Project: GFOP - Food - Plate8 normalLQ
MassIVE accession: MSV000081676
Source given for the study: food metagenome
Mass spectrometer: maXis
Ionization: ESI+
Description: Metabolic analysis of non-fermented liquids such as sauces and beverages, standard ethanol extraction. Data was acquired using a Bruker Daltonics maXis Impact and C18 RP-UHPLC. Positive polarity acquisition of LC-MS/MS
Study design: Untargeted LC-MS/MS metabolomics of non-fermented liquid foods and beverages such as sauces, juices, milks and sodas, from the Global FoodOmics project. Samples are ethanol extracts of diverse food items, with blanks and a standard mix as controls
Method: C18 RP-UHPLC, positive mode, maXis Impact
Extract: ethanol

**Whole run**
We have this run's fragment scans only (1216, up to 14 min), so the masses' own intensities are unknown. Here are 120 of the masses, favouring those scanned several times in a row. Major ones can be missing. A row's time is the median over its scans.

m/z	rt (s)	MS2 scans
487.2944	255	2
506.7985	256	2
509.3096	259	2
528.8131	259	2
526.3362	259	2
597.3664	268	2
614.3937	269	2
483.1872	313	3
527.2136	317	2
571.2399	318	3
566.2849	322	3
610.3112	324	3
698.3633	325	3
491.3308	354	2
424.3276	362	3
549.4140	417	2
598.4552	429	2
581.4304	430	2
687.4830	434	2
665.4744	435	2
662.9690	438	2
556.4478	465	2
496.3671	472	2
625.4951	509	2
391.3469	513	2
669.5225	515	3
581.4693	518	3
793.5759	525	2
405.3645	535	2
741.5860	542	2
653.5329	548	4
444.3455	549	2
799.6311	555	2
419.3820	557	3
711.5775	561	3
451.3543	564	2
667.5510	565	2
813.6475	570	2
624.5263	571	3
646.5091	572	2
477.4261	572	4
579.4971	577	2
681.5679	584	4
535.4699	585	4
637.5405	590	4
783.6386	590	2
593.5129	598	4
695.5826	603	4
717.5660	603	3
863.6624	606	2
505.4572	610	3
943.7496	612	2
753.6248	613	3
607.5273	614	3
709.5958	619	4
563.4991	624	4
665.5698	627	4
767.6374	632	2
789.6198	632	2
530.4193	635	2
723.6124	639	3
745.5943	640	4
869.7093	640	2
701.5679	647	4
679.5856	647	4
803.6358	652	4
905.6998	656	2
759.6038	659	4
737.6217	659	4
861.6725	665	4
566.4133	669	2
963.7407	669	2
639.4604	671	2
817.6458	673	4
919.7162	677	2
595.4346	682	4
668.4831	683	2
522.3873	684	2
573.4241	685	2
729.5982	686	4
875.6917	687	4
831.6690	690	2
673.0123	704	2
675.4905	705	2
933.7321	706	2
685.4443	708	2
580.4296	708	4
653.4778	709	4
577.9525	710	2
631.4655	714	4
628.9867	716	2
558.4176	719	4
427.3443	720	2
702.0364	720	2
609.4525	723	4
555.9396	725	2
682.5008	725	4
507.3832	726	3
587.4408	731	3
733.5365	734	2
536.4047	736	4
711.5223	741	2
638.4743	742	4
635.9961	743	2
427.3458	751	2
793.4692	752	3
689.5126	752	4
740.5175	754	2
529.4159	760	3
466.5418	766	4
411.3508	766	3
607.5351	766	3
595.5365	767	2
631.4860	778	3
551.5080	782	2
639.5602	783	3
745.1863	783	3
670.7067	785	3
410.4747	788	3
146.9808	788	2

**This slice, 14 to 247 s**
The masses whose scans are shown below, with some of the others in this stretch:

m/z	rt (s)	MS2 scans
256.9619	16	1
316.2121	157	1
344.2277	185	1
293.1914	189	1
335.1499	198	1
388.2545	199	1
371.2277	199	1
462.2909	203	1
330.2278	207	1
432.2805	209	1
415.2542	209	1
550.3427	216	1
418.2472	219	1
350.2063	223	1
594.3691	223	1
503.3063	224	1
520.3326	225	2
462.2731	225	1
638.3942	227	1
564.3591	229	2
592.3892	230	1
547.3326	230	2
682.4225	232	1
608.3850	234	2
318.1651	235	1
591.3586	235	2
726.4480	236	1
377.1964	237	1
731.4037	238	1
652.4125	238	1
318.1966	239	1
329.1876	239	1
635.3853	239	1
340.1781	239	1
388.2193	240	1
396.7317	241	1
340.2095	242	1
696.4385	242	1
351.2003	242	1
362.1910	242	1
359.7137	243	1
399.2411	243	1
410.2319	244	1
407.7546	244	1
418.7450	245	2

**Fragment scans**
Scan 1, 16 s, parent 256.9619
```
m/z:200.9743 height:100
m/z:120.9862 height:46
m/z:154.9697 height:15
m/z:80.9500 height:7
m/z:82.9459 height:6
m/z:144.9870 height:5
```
Likely inorganic or metal-containing ion. (p = 0.80)

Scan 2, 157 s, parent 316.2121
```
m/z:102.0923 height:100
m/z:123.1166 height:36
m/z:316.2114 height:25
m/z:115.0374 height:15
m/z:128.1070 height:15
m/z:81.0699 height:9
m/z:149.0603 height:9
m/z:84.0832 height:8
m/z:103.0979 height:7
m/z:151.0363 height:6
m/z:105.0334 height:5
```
Likely formula C16H29NO5 ([M+H]+, ion C16H30NO5+). A better scan would help confirm this. (p = 0.83).
Possible structures for C16H29NO5 [M+H]+ (probability): COC(=O)CCC(=O)OCCN1C(C)(C)CC(O)CC1(C)C: 0.17; COC(=O)CCC(=O)OC1CC(C)(C)N(CCO)C(C)(C)C1 (in silico): 0.04; not listed: 0.79
Peaks: 81.0699: C6H9+; 102.0923: C5H12NO+; 105.0334: C7H5O+; 123.1166: C9H15+; 128.1070: C7H14NO+; 149.0603: C9H9O2+; 316.2114: C16H30NO5+ (precursor)

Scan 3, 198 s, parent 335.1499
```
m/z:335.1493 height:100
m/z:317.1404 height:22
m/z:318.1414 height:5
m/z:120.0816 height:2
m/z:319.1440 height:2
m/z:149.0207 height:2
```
Ion formula probably C19H19N4O2+. (p = 0.67).
Peaks: 120.0816: C8H10N+; 317.1404: C19H17N4O+ loss of H2O; 335.1493: C19H19N4O2+ (precursor)

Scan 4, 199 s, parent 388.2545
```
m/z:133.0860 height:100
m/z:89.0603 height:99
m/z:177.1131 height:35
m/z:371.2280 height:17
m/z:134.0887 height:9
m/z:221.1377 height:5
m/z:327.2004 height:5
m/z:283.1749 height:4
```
Likely Octaethylene glycol, OCCOCCOCCOCCOCCOCCOCCOCCO (C16H34O9, [M+NH4]+). (p = 0.89). Class: Organooxygen compounds.
Possible structures for C16H34O9 [M+NH4]+ (probability): Octaethylene glycol, OCCOCCOCCOCCOCCOCCOCCOCCO: 0.89; not listed: 0.11
Peaks: 89.0603: C4H9O2+; 283.1749: C12H27O7+; 327.2004: C14H31O8+ loss of C2H7NO; 371.2280: C16H35O9+ loss of NH3

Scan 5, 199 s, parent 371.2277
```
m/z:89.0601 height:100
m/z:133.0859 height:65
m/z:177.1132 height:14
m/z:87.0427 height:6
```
Elutes with scan 4, and the two masses fit one molecule, C16H34O9, as [M+NH4]+ there and [M+H]+ here. Octaethylene glycol, OCCOCCOCCOCCOCCOCCOCCOCCO; C16H34O9, [M+H]+. No standard was run. (p = 0.92). Class: Organooxygen compounds.
Possible structures for C16H34O9 [M+H]+ (probability): Octaethylene glycol, OCCOCCOCCOCCOCCOCCOCCOCCO: 0.92; not listed: 0.08
Peaks: 89.0601: C4H9O2+

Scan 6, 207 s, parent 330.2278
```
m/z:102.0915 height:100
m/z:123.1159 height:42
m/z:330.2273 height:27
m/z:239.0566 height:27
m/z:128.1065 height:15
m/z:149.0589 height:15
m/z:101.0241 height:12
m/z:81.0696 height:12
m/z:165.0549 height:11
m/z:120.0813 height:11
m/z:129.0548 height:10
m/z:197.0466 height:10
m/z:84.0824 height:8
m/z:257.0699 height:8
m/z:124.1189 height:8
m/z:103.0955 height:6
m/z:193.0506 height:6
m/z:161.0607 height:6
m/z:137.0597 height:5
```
Ion formula probably C17H32NO5+. A better scan would help confirm this. (p = 0.77).
Peaks: 81.0696: C6H9+; 101.0241: C4H5O3+; 102.0915: C5H12NO+; 120.0813: C8H10N+; 128.1065: C7H14NO+; 129.0548: C6H9O3+; 137.0597: C8H9O2+; 149.0589: C9H9O2+; 161.0607: C10H9O2+; 165.0549: C9H9O3+; 330.2273: C17H32NO5+ (precursor)

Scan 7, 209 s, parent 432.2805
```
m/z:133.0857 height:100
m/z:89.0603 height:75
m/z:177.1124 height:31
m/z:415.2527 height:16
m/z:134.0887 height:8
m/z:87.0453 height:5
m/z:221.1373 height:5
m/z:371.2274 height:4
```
Likely Nonaethylene glycol, OCCOCCOCCOCCOCCOCCOCCOCCOCCO (C18H38O10, [M+NH4]+). (p = 0.88). Class: Organooxygen compounds.
Possible structures for C18H38O10 [M+NH4]+ (probability): Nonaethylene glycol, OCCOCCOCCOCCOCCOCCOCCOCCOCCO: 0.88; not listed: 0.12
Peaks: 89.0603: C4H9O2+; 371.2274: C16H35O9+ loss of C2H7NO; 415.2527: C18H39O10+ loss of NH3

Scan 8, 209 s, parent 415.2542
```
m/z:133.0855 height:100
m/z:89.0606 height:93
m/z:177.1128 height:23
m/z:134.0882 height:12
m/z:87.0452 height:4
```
Appears at about the same time as scan 7, and the two masses fit one molecule, C18H38O10, as [M+NH4]+ there and [M+H]+ here. Nonaethylene glycol, OCCOCCOCCOCCOCCOCCOCCOCCOCCO; C18H38O10, [M+H]+. No standard was run. (p = 0.92). Class: Organooxygen compounds.
Possible structures for C18H38O10 [M+H]+ (probability): Nonaethylene glycol, OCCOCCOCCOCCOCCOCCOCCOCCOCCO: 0.92; not listed: 0.08
Peaks: 89.0606: C4H9O2+

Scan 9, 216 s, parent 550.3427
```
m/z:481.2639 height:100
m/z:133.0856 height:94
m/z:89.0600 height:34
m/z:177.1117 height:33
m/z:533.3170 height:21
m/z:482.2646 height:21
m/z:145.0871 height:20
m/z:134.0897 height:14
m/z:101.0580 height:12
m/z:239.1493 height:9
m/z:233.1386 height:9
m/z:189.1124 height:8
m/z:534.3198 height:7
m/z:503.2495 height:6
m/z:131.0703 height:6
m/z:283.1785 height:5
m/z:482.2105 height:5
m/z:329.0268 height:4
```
Precursor loses NH3 to 533.3170. Small ions: 131.0703 C6H11O3+, 89.0600 C4H9O2+. Possible markers: 89.0600 (polyethylene glycol unit).

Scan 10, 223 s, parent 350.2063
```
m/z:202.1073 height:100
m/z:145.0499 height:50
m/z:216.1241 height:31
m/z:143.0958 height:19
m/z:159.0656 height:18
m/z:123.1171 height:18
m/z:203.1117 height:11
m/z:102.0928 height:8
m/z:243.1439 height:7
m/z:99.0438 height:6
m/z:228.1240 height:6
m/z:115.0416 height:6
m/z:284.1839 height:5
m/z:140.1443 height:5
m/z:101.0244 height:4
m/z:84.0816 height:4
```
Small ions: 159.0656 C7H11O4+, 145.0499 C6H9O4+, 123.1171 C9H15+, 99.0438 C5H7O2+.

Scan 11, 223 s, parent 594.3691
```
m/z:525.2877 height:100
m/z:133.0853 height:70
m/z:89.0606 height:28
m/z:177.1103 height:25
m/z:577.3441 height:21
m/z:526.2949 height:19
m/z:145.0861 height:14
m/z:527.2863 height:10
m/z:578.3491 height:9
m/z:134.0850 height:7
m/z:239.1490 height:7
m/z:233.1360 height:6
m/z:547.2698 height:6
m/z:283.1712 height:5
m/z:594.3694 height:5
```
Precursor loses NH3 to 577.3441. Small ions: 145.0861 C7H13O3+.

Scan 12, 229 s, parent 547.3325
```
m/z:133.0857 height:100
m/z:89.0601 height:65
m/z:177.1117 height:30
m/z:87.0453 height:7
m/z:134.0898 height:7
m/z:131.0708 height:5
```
[M+H]+ of C24H50O13; best candidate, uncertain: dodecaethylene glycol, OCCOCCOCCOCCOCCOCCOCCOCCOCCOCCOCCOCCO. (p = 0.70). Class: Organooxygen compounds.
Possible structures for C24H50O13 [M+H]+ (probability): dodecaethylene glycol, OCCOCCOCCOCCOCCOCCOCCOCCOCCOCCOCCOCCO: 0.70; not listed: 0.30
Peaks: 89.0601: C4H9O2+; 131.0708: C6H11O3+

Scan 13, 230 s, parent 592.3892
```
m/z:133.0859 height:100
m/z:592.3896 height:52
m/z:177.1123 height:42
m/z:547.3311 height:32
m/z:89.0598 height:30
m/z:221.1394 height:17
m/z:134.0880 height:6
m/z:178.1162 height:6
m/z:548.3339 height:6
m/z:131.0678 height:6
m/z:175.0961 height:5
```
Likely formula C26H54O13 ([M+NH4]+, ion C26H58NO13+). (p = 0.76). Class: Organooxygen compounds.
Possible structures for C26H54O13 [M+NH4]+ (probability): CCOCCOCCOCCOCCOCCOCCOCCOCCOCCOCCOCCOCCO: 0.43; OCCOCCOCCOCCOCCOCCCCOCCOCCOCCOCCOCCOCCO: 0.05; not listed: 0.52
Peaks: 89.0598: C4H9O2+; 175.0961: C8H15O4+; 547.3311: C24H51O13+ loss of C2H7N; 592.3896: C26H58NO13+ (precursor)

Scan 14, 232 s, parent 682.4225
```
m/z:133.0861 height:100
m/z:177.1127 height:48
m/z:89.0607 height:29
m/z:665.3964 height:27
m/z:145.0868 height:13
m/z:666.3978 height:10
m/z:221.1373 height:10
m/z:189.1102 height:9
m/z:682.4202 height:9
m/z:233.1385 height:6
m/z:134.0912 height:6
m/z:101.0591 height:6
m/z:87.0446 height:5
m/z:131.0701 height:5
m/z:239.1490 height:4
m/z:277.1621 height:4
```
Likely formula C29H60O16 ([M+NH4]+, ion C29H64NO16+). (p = 0.80).
Possible structures for C29H60O16 [M+NH4]+ (probability): OCCOCCOCCOCCOCCOCCOCCOCC(O)COCCOCCOCCOCCOCCOCCO (in silico): 0.12; COC(O)COCCOCCOCCOCCOCCOCCOCCOCCOCCOCCOCCOCCOCCO: 0.05; OCCOCCOCCOCCOCCOCCOCC(O)CC(O)COCCOCCOCCOCCOCCOCCO (in silico): 0.04; not listed: 0.79
Peaks: 87.0446: C4H7O2+; 89.0607: C4H9O2+; 101.0591: C5H9O2+; 131.0701: C6H11O3+; 145.0868: C7H13O3+; 233.1385: C11H21O5+; 239.1490: C10H23O6+; 665.3964: C29H61O16+ loss of NH3; 682.4202: C29H64NO16+ (precursor)

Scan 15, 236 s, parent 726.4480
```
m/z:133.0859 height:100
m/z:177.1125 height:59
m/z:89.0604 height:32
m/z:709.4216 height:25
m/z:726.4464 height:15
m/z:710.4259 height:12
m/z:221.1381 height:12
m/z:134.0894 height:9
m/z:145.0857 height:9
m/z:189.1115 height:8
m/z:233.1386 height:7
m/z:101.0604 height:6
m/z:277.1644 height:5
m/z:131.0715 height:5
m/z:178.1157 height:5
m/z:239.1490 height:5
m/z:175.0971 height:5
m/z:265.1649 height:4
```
Likely formula C31H64O17 ([M+NH4]+, ion C31H68NO17+). (p = 0.80).
Possible structures for C31H64O17 [M+NH4]+ (probability): OCCOCCOCCOCCOCCOCCOCCOCC(O)COCCOCCOCCOCCOCCOCCOCCO (in silico): 0.10; not listed: 0.90
Peaks: 89.0604: C4H9O2+; 101.0604: C5H9O2+; 145.0857: C7H13O3+; 175.0971: C8H15O4+; 189.1115: C9H17O4+; 233.1386: C11H21O5+; 239.1490: C10H23O6+; 265.1649: C12H25O6+; 277.1644: C13H25O6+; 709.4216: C31H65O17+ loss of NH3; 726.4464: C31H68NO17+ (precursor)

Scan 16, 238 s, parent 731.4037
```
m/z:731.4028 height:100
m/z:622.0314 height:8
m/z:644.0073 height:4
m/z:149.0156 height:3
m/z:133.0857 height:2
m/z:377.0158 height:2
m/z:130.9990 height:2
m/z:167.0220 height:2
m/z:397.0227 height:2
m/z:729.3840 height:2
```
Comes out with scan 15, and together they fit one molecule, C31H64O17, as [M+NH4]+ there and [M+Na]+ here. So this ion is probably C31H64NaO17+.

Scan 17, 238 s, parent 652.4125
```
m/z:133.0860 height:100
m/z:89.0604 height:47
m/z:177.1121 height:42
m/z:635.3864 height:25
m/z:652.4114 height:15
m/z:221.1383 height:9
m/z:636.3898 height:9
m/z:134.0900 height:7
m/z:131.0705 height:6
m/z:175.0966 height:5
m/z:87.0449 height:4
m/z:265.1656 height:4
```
Likely HO-PEG14-OH, OCCOCCOCCOCCOCCOCCOCCOCCOCCOCCOCCOCCOCCOCCO (C28H58O15, [M+NH4]+). (p = 0.86).
Possible structures for C28H58O15 [M+NH4]+ (probability): HO-PEG14-OH, OCCOCCOCCOCCOCCOCCOCCOCCOCCOCCOCCOCCOCCOCCO: 0.86; not listed: 0.14
Peaks: 87.0449: C4H7O2+; 89.0604: C4H9O2+; 131.0705: C6H11O3+; 175.0966: C8H15O4+; 265.1656: C12H25O6+; 635.3864: C28H59O15+ loss of NH3; 652.4114: C28H62NO15+ (precursor)

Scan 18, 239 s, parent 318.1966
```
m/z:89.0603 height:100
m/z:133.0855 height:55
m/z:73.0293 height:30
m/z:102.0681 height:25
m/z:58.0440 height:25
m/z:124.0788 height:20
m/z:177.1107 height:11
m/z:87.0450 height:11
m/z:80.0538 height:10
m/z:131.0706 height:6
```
Small ions: 89.0603 C4H9O2+. Possible markers: 89.0603 (polyethylene glycol unit).

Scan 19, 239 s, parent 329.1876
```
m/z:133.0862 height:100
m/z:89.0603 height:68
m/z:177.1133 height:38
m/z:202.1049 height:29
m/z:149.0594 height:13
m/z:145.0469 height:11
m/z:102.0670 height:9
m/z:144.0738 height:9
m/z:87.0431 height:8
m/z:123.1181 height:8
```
Small ions: 89.0603 C4H9O2+. Possible markers: 89.0603 (polyethylene glycol unit).

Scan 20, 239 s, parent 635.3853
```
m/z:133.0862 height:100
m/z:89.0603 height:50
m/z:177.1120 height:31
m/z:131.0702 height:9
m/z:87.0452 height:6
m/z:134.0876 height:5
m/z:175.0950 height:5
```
Appears at about the same time as scan 17, and the two masses fit one molecule, C28H58O15, as [M+NH4]+ there and [M+H]+ here. Likely HO-PEG14-OH, OCCOCCOCCOCCOCCOCCOCCOCCOCCOCCOCCOCCOCCOCCO (C28H58O15, [M+H]+). (p = 0.81). Class: Organooxygen compounds.
Possible structures for C28H58O15 [M+H]+ (probability): HO-PEG14-OH, OCCOCCOCCOCCOCCOCCOCCOCCOCCOCCOCCOCCOCCOCCO: 0.81; not listed: 0.19
Peaks: 89.0603: C4H9O2+; 131.0702: C6H11O3+

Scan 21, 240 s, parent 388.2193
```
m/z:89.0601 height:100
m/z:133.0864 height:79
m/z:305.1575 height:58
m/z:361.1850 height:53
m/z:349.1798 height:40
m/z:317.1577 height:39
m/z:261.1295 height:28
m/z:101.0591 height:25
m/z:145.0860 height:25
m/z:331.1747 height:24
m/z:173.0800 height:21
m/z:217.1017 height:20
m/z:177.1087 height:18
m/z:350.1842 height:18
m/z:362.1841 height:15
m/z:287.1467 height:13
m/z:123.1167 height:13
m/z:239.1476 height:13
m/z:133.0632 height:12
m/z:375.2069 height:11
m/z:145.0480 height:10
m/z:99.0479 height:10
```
Small ions: 145.0860 C7H13O3+, 123.1167 C9H15+, 89.0601 C4H9O2+. Possible markers: 89.0601 (polyethylene glycol unit).

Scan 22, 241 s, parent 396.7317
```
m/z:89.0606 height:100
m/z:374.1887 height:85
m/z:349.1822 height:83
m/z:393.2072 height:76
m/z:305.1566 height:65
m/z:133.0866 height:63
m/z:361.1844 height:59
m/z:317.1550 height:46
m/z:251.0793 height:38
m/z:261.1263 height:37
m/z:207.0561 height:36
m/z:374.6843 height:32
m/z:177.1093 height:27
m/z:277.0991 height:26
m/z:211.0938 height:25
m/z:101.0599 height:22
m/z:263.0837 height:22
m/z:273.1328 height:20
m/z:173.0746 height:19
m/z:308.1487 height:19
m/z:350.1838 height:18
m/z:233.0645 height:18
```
Small ions: 101.0599 C5H9O2+.

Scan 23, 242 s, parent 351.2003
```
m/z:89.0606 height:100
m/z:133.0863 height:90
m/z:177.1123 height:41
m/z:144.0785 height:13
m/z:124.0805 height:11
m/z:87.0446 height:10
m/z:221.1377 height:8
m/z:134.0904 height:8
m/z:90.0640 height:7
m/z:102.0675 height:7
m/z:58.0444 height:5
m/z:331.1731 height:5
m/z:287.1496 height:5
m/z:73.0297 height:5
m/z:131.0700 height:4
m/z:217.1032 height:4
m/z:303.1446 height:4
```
Small ions: 87.0446 C4H7O2+.

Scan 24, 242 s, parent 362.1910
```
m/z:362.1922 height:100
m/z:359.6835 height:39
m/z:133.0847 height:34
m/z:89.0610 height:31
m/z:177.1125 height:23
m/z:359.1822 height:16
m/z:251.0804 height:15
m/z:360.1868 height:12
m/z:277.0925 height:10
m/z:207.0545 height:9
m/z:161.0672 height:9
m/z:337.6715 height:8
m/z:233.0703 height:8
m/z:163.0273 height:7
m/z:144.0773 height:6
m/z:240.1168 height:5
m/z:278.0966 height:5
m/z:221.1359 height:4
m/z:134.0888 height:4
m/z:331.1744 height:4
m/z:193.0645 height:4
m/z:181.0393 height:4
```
Small ions: 144.0773 C5H10N3O2+.

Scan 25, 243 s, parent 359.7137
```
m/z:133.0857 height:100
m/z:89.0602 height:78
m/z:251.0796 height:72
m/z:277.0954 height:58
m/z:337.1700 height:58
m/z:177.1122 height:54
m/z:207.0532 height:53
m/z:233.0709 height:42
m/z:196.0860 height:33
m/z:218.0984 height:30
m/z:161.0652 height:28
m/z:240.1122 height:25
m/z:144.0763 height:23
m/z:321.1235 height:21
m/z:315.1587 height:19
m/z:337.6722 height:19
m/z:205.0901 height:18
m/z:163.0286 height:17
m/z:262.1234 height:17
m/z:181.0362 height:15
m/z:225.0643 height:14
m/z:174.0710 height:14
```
Small ions: 144.0763 C5H10N3O2+, 89.0602 C4H9O2+. Possible markers: 89.0602 (polyethylene glycol unit).

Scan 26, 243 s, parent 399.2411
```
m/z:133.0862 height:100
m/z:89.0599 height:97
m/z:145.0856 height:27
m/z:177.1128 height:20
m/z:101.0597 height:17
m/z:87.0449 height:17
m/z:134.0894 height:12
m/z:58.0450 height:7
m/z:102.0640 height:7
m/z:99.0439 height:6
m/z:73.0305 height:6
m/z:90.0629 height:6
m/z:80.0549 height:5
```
Ion formula probably C18H39O7S+. This spectrum alone may not be enough to confirm it. (p = 0.69).
Peaks: 87.0449: C4H7O2+; 89.0599: C4H9O2+; 99.0439: C5H7O2+; 101.0597: C5H9O2+; 145.0856: C7H13O3+

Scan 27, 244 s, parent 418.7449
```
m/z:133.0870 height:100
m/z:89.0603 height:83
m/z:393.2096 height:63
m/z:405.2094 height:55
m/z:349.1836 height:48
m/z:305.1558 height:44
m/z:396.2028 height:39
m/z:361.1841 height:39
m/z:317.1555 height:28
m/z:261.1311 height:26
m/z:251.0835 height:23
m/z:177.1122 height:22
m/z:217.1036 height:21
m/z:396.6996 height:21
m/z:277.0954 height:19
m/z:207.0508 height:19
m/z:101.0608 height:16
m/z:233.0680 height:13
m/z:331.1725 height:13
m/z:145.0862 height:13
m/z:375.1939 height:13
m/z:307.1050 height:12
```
Small ions: 145.0862 C7H13O3+, 89.0603 C4H9O2+. Possible markers: 89.0603 (polyethylene glycol unit).

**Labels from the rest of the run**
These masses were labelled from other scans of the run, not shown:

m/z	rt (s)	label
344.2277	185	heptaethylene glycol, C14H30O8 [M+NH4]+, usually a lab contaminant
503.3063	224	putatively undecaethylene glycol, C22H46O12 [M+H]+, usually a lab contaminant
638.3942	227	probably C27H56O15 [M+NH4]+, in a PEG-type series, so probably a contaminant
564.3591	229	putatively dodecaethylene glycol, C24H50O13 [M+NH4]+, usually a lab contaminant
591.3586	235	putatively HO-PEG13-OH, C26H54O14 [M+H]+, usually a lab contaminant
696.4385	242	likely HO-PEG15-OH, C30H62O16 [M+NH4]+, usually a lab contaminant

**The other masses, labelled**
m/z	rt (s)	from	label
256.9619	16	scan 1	probably an inorganic or metal-containing ion
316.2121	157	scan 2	probably C16H29NO5 [M+H]+
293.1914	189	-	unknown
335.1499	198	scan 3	tentatively C19H19N4O2+
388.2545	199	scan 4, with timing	probably [M+NH4]+ of the molecule that gives 371.2277 (Octaethylene glycol), usually a lab contaminant
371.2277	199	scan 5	Octaethylene glycol, C16H34O9 [M+H]+, usually a lab contaminant
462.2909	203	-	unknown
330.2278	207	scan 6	tentatively C17H32NO5+
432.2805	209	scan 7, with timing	probably [M+NH4]+ of the molecule that gives 415.2542 (Nonaethylene glycol), usually a lab contaminant
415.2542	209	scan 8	Nonaethylene glycol, C18H38O10 [M+H]+, usually a lab contaminant
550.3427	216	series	likely a PEG-type polymer or detergent, in a series 44.026 Da apart in neutral mass
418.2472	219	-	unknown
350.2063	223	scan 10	unknown
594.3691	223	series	likely a PEG-type polymer or detergent, in a series 44.026 Da apart in neutral mass
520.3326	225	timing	probably [M+NH4]+ of the molecule that gives 503.3063 (putatively undecaethylene glycol), usually a lab contaminant
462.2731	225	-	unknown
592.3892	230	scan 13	probably C26H54O13 [M+NH4]+
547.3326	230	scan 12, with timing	probably [M+H]+ of the molecule that gives 564.3591 (putatively dodecaethylene glycol), usually a lab contaminant
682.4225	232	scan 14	probably C29H60O16 [M+NH4]+, in a PEG-type series, so probably a contaminant
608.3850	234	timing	probably [M+NH4]+ of the molecule that gives 591.3586 (putatively HO-PEG13-OH), usually a lab contaminant
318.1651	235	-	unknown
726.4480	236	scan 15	probably C31H64O17 [M+NH4]+, in a PEG-type series, so probably a contaminant
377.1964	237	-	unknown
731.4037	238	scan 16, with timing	probably [M+Na]+ of the molecule that gives 726.4480 (C31H64O17), in a PEG-type series, so probably a contaminant
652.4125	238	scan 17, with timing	probably [M+NH4]+ of the molecule that gives 635.3853 (likely HO-PEG14-OH), usually a lab contaminant
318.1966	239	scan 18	unknown
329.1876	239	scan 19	unknown
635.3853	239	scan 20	likely HO-PEG14-OH, C28H58O15 [M+H]+, usually a lab contaminant
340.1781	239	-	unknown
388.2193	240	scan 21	unknown
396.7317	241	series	likely a PEG-type polymer or detergent, in a series 44.026 Da apart in neutral mass
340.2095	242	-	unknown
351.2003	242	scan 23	unknown
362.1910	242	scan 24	unknown
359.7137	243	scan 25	unknown
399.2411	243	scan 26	tentatively C18H39O7S+, in a PEG-type series, so probably a contaminant
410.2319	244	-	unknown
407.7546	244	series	likely a PEG-type polymer or detergent, in a series 44.026 Da apart in neutral mass
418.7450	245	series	likely a PEG-type polymer or detergent, in a series 44.026 Da apart in neutral mass

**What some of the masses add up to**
- At 199 s, 2 masses probably come from one molecule, Octaethylene glycol (C16H34O9), usually a lab contaminant: 371.2277 [M+H]+ and 388.2545 [M+NH4]+.
- At 209 s, 2 masses probably come from one molecule, Nonaethylene glycol (C18H38O10), usually a lab contaminant: 415.2542 [M+H]+ and 432.2805 [M+NH4]+.
- At 224 s, 2 masses probably come from one molecule, putatively undecaethylene glycol (C22H46O12), usually a lab contaminant: 503.3063 [M+H]+ and 520.3326 [M+NH4]+.
- At 229 s, 2 masses probably come from one molecule, putatively dodecaethylene glycol (C24H50O13), usually a lab contaminant: 564.3591 [M+NH4]+ and 547.3326 [M+H]+.
- At 235 s, 2 masses probably come from one molecule, putatively HO-PEG13-OH (C26H54O14), usually a lab contaminant: 591.3586 [M+H]+ and 608.3850 [M+NH4]+.
- At 236 s, 2 masses probably come from one molecule, C31H64O17, in a PEG-type series, so probably a contaminant: 726.4480 [M+NH4]+ and 731.4037 [M+Na]+.
- At 239 s, 2 masses probably come from one molecule, likely HO-PEG14-OH (C28H58O15), usually a lab contaminant: 635.3853 [M+H]+ and 652.4125 [M+NH4]+.